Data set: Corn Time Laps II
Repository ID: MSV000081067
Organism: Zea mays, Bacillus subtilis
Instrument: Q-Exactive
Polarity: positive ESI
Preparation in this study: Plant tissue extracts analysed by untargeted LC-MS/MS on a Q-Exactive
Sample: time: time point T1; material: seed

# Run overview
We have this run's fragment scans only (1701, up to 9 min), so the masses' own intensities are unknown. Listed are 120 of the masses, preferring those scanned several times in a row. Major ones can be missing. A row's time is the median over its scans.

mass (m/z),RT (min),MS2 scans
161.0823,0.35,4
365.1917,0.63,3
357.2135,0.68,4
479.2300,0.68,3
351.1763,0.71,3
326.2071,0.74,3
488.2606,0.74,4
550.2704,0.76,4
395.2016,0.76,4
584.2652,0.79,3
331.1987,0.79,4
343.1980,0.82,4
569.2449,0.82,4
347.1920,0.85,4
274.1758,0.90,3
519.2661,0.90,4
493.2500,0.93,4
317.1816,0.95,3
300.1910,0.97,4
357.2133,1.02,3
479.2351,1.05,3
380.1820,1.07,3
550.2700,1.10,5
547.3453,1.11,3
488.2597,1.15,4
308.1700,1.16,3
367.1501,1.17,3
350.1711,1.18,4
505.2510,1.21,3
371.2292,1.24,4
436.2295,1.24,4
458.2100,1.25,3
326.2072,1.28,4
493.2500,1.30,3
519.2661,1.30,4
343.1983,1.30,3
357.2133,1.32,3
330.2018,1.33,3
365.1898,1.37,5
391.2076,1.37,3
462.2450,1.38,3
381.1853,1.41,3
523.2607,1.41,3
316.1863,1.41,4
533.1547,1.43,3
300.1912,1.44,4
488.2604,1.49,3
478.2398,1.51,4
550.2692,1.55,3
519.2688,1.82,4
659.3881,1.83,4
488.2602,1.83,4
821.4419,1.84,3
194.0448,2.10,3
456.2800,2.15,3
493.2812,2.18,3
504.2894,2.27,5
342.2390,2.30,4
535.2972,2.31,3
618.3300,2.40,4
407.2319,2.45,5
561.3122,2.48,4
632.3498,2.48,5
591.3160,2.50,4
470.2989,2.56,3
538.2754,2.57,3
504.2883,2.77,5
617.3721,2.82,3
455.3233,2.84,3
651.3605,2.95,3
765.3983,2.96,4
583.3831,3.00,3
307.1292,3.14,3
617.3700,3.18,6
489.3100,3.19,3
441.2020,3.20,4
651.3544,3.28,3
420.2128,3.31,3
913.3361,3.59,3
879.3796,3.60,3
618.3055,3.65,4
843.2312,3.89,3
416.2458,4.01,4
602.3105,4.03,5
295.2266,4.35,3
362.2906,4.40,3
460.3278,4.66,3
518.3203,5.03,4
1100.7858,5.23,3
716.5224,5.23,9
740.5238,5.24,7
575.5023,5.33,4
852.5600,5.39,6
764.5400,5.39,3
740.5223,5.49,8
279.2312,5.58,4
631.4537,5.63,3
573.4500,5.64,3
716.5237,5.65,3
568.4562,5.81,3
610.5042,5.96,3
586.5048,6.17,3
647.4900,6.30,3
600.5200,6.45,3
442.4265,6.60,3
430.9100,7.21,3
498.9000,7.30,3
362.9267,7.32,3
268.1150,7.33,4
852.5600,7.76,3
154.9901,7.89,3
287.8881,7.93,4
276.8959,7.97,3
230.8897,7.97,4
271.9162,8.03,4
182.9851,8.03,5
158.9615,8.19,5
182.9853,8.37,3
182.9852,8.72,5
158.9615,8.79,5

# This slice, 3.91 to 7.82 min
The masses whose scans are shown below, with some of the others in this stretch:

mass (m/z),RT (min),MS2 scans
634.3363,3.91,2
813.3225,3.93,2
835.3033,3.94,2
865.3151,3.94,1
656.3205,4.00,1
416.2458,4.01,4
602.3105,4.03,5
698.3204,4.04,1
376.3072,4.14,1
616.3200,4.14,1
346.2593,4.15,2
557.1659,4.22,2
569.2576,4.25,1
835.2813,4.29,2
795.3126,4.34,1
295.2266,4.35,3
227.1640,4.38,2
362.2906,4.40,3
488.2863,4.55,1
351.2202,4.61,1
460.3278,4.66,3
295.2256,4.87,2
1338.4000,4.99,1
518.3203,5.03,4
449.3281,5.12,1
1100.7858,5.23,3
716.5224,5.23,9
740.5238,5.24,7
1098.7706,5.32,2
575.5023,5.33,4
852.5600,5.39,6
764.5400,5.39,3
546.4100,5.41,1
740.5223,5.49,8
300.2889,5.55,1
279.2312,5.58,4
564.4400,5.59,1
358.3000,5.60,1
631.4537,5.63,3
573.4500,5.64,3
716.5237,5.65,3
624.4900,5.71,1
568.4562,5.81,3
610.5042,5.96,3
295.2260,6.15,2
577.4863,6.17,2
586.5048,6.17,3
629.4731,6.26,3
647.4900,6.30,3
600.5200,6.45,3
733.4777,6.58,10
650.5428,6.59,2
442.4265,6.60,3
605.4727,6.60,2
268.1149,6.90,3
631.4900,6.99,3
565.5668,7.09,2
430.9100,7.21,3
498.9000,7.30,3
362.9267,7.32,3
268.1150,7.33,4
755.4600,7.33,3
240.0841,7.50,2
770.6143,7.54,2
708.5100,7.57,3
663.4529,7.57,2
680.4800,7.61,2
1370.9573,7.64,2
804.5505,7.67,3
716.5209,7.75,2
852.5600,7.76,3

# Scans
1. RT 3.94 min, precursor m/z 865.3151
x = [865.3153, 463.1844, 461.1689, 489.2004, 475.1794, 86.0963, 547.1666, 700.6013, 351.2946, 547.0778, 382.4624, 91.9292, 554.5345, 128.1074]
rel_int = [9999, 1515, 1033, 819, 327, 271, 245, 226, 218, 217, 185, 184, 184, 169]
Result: Small ions: 128.1074 C7H14NO+, 86.0963 C5H12N+. Possible markers: 86.0963 (leucine or isoleucine immonium).

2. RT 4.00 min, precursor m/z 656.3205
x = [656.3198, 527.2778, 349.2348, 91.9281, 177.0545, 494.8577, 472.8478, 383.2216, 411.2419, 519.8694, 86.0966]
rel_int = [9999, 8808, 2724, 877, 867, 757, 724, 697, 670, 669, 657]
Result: Losses from the precursor: C5H7NO3 to 527.2778. Small ions: 86.0966 C5H12N+.

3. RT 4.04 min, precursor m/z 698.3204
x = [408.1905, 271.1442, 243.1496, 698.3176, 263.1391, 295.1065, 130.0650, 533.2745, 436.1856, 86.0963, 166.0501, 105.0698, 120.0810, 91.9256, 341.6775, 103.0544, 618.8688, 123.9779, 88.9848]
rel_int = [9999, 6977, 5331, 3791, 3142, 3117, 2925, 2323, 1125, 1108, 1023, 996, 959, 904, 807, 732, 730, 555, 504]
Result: Ion formula probably C38H44N5O8+. Estimated probability 0.51.
Peak assignments:
- m/z 698.3176 C38H44N5O8+ (precursor)
- m/z 533.2745 C30H37N4O5+ (loss of C8H7NO3)
- m/z 436.1856 C24H26N3O5+
- m/z 271.1442 C16H19N2O2+
- m/z 263.1391 C14H19N2O3+
- m/z 243.1496 C15H19N2O+
- m/z 166.0501 C8H8NO3+
- m/z 130.0650 C9H8N+
- m/z 120.0810 C8H10N+
- m/z 105.0698 C8H9+
- m/z 103.0544 C8H7+
- m/z 86.0963 C5H12N+

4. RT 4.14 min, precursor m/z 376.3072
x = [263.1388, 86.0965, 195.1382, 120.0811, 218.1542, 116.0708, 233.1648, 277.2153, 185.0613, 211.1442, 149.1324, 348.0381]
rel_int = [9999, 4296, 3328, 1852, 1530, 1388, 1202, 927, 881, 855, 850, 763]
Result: Small ions: 149.1324 C11H17+, 120.0811 C8H10N+, 116.0708 C5H10NO2+, 86.0965 C5H12N+. Possible markers: 120.0811 (phenylalanine immonium), 86.0965 (leucine or isoleucine immonium).

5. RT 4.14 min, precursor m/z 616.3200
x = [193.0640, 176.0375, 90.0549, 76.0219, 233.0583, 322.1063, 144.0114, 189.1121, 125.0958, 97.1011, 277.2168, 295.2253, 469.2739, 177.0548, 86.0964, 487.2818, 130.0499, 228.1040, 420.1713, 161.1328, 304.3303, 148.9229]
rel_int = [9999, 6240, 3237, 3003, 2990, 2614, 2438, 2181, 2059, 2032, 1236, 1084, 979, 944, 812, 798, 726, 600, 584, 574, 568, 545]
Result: Small ions: 161.1328 C12H17+, 130.0499 C5H8NO3+, 97.1011 C7H13+, 90.0549 C3H8NO2+, 86.0964 C5H12N+.

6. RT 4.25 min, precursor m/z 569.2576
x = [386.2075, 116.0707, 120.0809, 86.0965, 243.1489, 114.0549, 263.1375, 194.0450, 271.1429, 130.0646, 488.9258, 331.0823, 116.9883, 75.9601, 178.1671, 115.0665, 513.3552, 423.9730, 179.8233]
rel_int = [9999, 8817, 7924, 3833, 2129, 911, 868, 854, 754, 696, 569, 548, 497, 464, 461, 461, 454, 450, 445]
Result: Likely formula C29H36N4O8 ([M+H]+, ion C29H37N4O8+). Estimated probability 0.71. Class: Carboxylic acids and derivatives.
Peak assignments:
- m/z 386.2075 C21H28N3O4+ (loss of C8H9NO4)
- m/z 331.0823 C17H15O7+
- m/z 271.1429 C16H19N2O2+
- m/z 263.1375 C14H19N2O3+
- m/z 243.1489 C15H19N2O+
- m/z 194.0450 C9H8NO4+
- m/z 130.0646 C9H8N+
- m/z 120.0809 C8H10N+
- m/z 116.0707 C5H10NO2+
- m/z 114.0549 C5H8NO2+
- m/z 86.0965 C5H12N+

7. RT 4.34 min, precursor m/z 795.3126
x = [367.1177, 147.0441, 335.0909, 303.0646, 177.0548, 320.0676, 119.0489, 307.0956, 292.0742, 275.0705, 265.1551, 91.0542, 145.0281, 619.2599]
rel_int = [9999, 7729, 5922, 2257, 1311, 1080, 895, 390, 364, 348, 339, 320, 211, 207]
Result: Ion formula probably C44H47N2O12+. Estimated probability 0.61.
Peak assignments:
- m/z 367.1177 C21H19O6+
- m/z 335.0909 C20H15O5+
- m/z 303.0646 C19H11O4+
- m/z 177.0548 C10H9O3+
- m/z 147.0441 C9H7O2+
- m/z 119.0489 C8H7O+

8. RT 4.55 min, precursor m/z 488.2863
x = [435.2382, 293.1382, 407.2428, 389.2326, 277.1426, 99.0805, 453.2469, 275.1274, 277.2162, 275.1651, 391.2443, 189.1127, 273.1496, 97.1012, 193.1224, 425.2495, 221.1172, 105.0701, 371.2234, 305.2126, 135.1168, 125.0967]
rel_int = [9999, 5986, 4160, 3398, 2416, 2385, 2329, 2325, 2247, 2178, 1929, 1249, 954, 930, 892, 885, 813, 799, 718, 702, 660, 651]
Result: Small ions: 135.1168 C10H15+, 125.0967 C8H13O+, 105.0701 C8H9+, 97.1012 C7H13+.

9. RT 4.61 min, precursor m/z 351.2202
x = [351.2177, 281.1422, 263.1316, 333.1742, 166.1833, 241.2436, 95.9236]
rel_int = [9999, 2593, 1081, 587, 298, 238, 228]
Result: Tentative formulas, best first: C17H35O5S+ 0.25.

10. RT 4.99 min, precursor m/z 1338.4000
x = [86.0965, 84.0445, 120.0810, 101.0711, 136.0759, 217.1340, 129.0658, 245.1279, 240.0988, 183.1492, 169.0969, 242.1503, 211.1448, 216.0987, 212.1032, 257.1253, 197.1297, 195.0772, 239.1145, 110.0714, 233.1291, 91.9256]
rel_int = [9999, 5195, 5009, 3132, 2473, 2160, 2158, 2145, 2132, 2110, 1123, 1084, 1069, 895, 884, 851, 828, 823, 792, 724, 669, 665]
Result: Small ions: 129.0658 C5H9N2O2+, 120.0810 C8H10N+, 101.0711 C4H9N2O+, 86.0965 C5H12N+, 84.0445 C4H6NO+. Possible markers: 120.0810 (phenylalanine immonium), 86.0965 (leucine or isoleucine immonium), 84.0445 (glutamate or glutamine fragment).

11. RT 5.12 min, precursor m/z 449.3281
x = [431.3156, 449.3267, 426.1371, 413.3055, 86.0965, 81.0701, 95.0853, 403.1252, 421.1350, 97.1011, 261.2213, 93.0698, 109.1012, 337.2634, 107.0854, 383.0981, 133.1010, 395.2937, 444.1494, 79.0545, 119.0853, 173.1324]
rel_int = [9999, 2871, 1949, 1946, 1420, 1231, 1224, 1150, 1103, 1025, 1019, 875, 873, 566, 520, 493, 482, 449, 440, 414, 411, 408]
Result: Losses from the precursor: 2 H2O to 413.3055. Small ions: 109.1012 C8H13+, 107.0854 C8H11+, 97.1011 C7H13+, 95.0853 C7H11+, 93.0698 C7H9+, 86.0965 C5H12N+, 81.0701 C6H9+.

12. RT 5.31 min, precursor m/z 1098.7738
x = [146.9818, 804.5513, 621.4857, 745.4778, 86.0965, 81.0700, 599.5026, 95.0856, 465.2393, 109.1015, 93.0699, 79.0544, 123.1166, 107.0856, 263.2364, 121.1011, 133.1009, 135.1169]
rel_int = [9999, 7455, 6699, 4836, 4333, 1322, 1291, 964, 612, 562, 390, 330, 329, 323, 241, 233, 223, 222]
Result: Small ions: 109.1015 C8H13+, 95.0856 C7H11+, 86.0965 C5H12N+, 81.0700 C6H9+. Possible markers: 86.0965 (leucine or isoleucine immonium).

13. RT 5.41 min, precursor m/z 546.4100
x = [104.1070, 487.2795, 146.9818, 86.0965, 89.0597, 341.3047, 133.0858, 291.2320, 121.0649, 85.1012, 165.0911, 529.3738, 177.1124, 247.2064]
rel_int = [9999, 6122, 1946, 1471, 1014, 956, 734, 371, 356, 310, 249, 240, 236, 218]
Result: Small ions: 104.1070 C5H14NO+, 89.0597 C4H9O2+, 86.0965 C5H12N+. Possible markers: 104.1070 (choline).

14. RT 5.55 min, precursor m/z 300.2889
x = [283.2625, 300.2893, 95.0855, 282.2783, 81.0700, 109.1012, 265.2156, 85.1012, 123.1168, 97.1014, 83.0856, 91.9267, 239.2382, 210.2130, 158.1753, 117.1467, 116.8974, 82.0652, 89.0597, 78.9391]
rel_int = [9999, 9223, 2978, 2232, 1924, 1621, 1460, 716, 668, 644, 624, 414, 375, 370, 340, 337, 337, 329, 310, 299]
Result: [M+H]+ of C18H37NO2; probably Palmitoylethanolamide, CCCCCCCCCCCCCCCC(=O)NCCO or a near isomer. Estimated probability 0.75.
Peak assignments:
- m/z 300.2893 C18H38NO2+ (precursor)
- m/z 283.2625 C18H35O2+ (loss of NH3)
- m/z 282.2783 C18H36NO+ (loss of H2O)
- m/z 123.1168 C9H15+
- m/z 109.1012 C8H13+
- m/z 97.1014 C7H13+
- m/z 95.0855 C7H11+
- m/z 85.1012 C6H13+
- m/z 83.0856 C6H11+
- m/z 81.0700 C6H9+

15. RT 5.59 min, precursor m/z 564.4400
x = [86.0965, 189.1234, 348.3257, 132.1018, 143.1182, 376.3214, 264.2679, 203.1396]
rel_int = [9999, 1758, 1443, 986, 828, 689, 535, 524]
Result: Small ions: 143.1182 C7H15N2O+, 86.0965 C5H12N+. Possible markers: 86.0965 (leucine or isoleucine immonium).

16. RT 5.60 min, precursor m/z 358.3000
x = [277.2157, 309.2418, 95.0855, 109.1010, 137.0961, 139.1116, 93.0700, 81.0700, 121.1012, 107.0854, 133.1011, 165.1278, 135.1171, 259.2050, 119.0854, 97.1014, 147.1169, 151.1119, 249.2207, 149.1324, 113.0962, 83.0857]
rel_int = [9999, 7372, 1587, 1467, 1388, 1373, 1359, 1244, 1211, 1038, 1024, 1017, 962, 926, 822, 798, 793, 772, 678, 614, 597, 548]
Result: Small ions: 149.1324 C11H17+, 147.1169 C11H15+, 135.1171 C10H15+, 133.1011 C10H13+, 121.1012 C9H13+, 119.0854 C9H11+, 109.1010 C8H13+, 107.0854 C8H11+, 97.1014 C7H13+, 95.0855 C7H11+, 93.0700 C7H9+, 83.0857 C6H11+, 81.0700 C6H9+.

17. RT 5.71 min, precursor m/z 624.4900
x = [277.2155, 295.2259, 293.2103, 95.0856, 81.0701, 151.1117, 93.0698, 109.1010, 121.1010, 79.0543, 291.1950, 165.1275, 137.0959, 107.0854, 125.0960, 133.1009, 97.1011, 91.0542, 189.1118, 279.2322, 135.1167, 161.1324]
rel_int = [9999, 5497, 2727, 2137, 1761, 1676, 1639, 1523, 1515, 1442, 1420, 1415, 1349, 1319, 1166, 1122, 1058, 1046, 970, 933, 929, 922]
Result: Small ions: 161.1324 C12H17+, 135.1167 C10H15+, 133.1009 C10H13+, 121.1010 C9H13+, 109.1010 C8H13+, 107.0854 C8H11+, 97.1011 C7H13+, 95.0856 C7H11+, 93.0698 C7H9+, 91.0542 C7H7+, 81.0701 C6H9+, 79.0543 C6H7+.

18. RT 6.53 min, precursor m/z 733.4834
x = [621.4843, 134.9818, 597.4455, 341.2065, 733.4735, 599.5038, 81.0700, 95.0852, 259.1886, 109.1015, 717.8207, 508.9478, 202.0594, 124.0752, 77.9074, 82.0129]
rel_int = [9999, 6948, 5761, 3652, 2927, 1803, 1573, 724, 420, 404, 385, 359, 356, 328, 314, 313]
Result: Likely formula C40H71O8P ([M+Na]+, ion C40H71NaO8P+). Estimated probability 0.78.
Ranked candidates for C40H71O8P [M+Na]+:
- CCC=CCC=CCC=CCC=CCCCCC(=O)OC(COC(=O)CCCCCCCCCCCCCCCCC)COP(=O)(O)OC (0.15)
- CCC=CCC=CCC=CCC=CCCCCCCC(=O)OC(COC(=O)CCCCCCCCCCCCCCC)COP(=O)(O)OC (0.10)
- not listed (0.75)
Peak assignments:
- m/z 733.4735 C40H71NaO8P+ (precursor)
- m/z 134.9818 CH5NaO4P+
- m/z 109.1015 C8H13+
- m/z 95.0852 C7H11+
- m/z 81.0700 C6H9+

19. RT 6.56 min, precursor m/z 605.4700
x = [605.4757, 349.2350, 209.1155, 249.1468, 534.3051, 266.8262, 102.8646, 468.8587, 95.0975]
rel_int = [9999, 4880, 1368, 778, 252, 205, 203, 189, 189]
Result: Ion formula probably C35H66NaO6+. Estimated probability 0.62.
Peak assignments:
- m/z 605.4757 C35H66NaO6+ (precursor)
- m/z 349.2350 C19H34NaO4+
- m/z 249.1468 C13H22NaO3+
- m/z 209.1155 C10H18NaO3+

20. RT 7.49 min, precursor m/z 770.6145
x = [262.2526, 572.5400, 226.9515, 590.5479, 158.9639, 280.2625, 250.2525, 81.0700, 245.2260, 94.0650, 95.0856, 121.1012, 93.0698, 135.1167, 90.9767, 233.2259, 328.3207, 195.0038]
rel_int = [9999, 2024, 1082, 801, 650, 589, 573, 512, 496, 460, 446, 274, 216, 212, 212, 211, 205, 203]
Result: [M+H]+ of HexCer 38:2;O3, C44H83NO9. Estimated probability 0.97.
Peak assignments:
- m/z 590.5479 C38H72NO3+ (loss of C6H12O6)
- m/z 572.5400 C38H70NO2+ (loss of C6H14O7)
- m/z 280.2625 C18H34NO+
- m/z 262.2526 C18H32N+
- m/z 250.2525 C17H32N+
- m/z 245.2260 C18H29+
- m/z 95.0856 C7H11+
- m/z 94.0650 C6H8N+
- m/z 81.0700 C6H9+

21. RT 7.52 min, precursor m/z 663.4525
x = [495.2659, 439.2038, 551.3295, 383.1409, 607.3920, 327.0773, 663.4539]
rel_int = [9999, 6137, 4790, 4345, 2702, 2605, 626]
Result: [M+H]+, C42H63O4P, CC(C)(C)c1ccc(OP(=O)(Oc2ccc(C(C)(C)C)cc2C(C)(C)C)Oc2ccc(C(C)(C)C)cc2C(C)(C)C)c(C(C)(C)C)c1, Tris(2,4-di-tert-butylphenyl)phosphate [level 2]. Belongs to Organic acids and derivatives / Organic phosphoric acids and derivatives.
Peak assignments:
- m/z 663.4539 C42H64O4P+ (precursor)
- m/z 607.3920 C38H56O4P+ (loss of C4H8)
- m/z 551.3295 C34H48O4P+ (loss of C8H16)
- m/z 495.2659 C30H40O4P+ (loss of C12H24)
- m/z 439.2038 C26H32O4P+
- m/z 383.1409 C22H24O4P+

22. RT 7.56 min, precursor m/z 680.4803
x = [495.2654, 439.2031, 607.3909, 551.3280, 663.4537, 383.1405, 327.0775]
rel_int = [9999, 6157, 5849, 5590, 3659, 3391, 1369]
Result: Elutes with scan 21, and the two masses fit one molecule, C42H63O4P, as [M+H]+ there and [M+NH4]+ here. Tris(2,4-di-tert-butylphenyl)phosphate, CC(C)(C)c1ccc(OP(=O)(Oc2ccc(C(C)(C)C)cc2C(C)(C)C)Oc2ccc(C(C)(C)C)cc2C(C)(C)C)c(C(C)(C)C)c1 or a close isomer (C42H63O4P, [M+NH4]+). Estimated probability 0.92.
Ranked candidates for C42H63O4P [M+NH4]+:
- Tris(2,4-di-tert-butylphenyl)phosphate, CC(C)(C)c1ccc(OP(=O)(Oc2ccc(C(C)(C)C)cc2C(C)(C)C)Oc2ccc(C(C)(C)C)cc2C(C)(C)C)c(C(C)(C)C)c1 (0.42)
- not listed (0.58)
Peak assignments:
- m/z 663.4537 C42H64O4P+ (loss of NH3)
- m/z 607.3909 C38H56O4P+ (loss of C4H11N)
- m/z 551.3280 C34H48O4P+ (loss of C8H19N)
- m/z 495.2654 C30H40O4P+ (loss of C12H27N)
- m/z 439.2031 C26H32O4P+
- m/z 383.1405 C22H24O4P+
- m/z 327.0775 C18H16O4P+

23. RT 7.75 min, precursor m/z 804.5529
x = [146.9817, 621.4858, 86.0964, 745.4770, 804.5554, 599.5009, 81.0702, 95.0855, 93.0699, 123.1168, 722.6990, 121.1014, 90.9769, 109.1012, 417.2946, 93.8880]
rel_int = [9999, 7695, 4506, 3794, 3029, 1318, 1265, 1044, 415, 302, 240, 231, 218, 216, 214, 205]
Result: Level 3: C44H80NO8P | [M+Na]+ | PC 36:4 or isomer. Compound class: phosphatidylcholine.
Peak assignments:
- m/z 804.5554 C44H80NNaO8P+ (precursor)
- m/z 745.4770 C41H71NaO8P+ (loss of C3H9N)
- m/z 146.9817 C2H5NaO4P+
- m/z 123.1168 C9H15+
- m/z 121.1014 C9H13+
- m/z 109.1012 C8H13+
- m/z 95.0855 C7H11+
- m/z 93.0699 C7H9+
- m/z 86.0964 C5H12N+
- m/z 81.0702 C6H9+

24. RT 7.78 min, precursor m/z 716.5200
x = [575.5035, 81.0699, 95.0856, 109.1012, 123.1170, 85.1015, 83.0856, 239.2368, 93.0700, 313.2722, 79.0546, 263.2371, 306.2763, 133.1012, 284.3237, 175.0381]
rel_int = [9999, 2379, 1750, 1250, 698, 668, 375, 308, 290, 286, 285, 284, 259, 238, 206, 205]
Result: phosphatidylethanolamine; PE 34:2; C39H74NO8P; [M+H]+.
Peak assignments:
- m/z 575.5035 C37H67O4+ (loss of C2H8NO4P)
- m/z 123.1170 C9H15+
- m/z 109.1012 C8H13+
- m/z 95.0856 C7H11+
- m/z 85.1015 C6H13+
- m/z 81.0699 C6H9+

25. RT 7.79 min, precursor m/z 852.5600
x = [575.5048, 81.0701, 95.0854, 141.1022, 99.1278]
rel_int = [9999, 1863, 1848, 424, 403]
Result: Fragments are those of a phosphatidylinositol. Mass fits PI 34:2, C43H79O13P, as [M+NH4]+.
Peak assignments:
- m/z 575.5048 C37H67O4+
- m/z 95.0854 C7H11+
- m/z 81.0701 C6H9+

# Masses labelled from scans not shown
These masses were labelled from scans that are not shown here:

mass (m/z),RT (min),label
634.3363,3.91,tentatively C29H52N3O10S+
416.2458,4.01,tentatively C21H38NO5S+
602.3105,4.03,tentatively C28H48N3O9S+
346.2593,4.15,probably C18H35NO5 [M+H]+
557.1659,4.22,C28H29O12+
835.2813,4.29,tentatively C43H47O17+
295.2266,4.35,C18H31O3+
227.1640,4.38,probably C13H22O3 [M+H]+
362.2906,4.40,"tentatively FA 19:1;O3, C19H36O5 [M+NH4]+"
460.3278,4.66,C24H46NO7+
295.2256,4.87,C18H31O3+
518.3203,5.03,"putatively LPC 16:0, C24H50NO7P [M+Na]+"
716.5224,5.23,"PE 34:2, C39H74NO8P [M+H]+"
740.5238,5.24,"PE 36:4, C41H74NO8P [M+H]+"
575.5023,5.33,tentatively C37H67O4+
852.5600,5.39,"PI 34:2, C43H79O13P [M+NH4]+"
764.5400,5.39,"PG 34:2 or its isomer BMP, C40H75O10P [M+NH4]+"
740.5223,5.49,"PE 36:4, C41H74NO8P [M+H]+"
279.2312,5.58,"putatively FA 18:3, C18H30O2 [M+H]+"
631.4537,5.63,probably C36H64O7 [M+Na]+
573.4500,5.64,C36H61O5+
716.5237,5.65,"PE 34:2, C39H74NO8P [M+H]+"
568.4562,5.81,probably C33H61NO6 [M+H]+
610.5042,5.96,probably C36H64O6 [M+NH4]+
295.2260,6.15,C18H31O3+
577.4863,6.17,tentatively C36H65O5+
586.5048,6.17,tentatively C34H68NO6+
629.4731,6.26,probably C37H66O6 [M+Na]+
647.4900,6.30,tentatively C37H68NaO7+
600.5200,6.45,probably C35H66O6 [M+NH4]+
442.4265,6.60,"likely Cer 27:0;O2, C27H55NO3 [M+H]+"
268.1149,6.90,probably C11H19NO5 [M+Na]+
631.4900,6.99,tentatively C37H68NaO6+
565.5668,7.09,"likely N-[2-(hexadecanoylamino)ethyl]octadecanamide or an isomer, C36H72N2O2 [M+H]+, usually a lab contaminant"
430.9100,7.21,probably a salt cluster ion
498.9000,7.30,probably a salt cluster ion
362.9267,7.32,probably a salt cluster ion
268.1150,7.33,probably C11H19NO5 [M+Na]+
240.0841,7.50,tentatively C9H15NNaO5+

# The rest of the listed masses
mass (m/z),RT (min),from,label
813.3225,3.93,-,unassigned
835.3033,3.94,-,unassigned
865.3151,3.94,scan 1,unassigned
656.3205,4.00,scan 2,unassigned
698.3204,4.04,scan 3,tentatively C38H44N5O8+
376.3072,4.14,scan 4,unassigned
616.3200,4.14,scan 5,unassigned
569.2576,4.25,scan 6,probably C29H36N4O8 [M+H]+
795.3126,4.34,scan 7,tentatively C44H47N2O12+
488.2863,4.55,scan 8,unassigned
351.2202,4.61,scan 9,unassigned
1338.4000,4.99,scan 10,unassigned
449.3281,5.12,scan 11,unassigned
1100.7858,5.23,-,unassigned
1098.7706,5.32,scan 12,unassigned
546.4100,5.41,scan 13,unassigned
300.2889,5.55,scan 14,"likely Palmitoylethanolamide or an isomer, C18H37NO2 [M+H]+"
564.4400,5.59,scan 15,unassigned
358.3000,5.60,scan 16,unassigned
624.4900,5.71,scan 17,unassigned
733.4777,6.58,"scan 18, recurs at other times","probably C40H71O8P [M+Na]+ (perhaps background, or a peak's tail)"
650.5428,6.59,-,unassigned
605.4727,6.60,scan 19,tentatively C35H66NaO6+
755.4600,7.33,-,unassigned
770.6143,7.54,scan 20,"HexCer 38:2;O3, C44H83NO9 [M+H]+"
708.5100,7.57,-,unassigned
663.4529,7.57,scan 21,"putatively Tris(2,4-di-tert-butylphenyl)phosphate, C42H63O4P [M+H]+, usually a lab contaminant"
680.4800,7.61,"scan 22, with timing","probably [M+NH4]+ of the molecule that gives 663.4529 (putatively Tris(2,4-di-tert-butylphenyl)phosphate), usually a lab contaminant"
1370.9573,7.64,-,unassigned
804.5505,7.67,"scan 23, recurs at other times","tentatively PC 36:4 or an isomer, C44H80NO8P [M+Na]+ (perhaps background, or a peak's tail)"
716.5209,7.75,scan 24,"PE 34:2, C39H74NO8P [M+H]+"
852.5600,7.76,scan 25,"PI 34:2, C43H79O13P [M+NH4]+"

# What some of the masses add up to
- At 7.57 min, 2 masses probably come from one molecule, putatively Tris(2,4-di-tert-butylphenyl)phosphate (C42H63O4P), usually a lab contaminant: 663.4529 [M+H]+ and 680.4800 [M+NH4]+.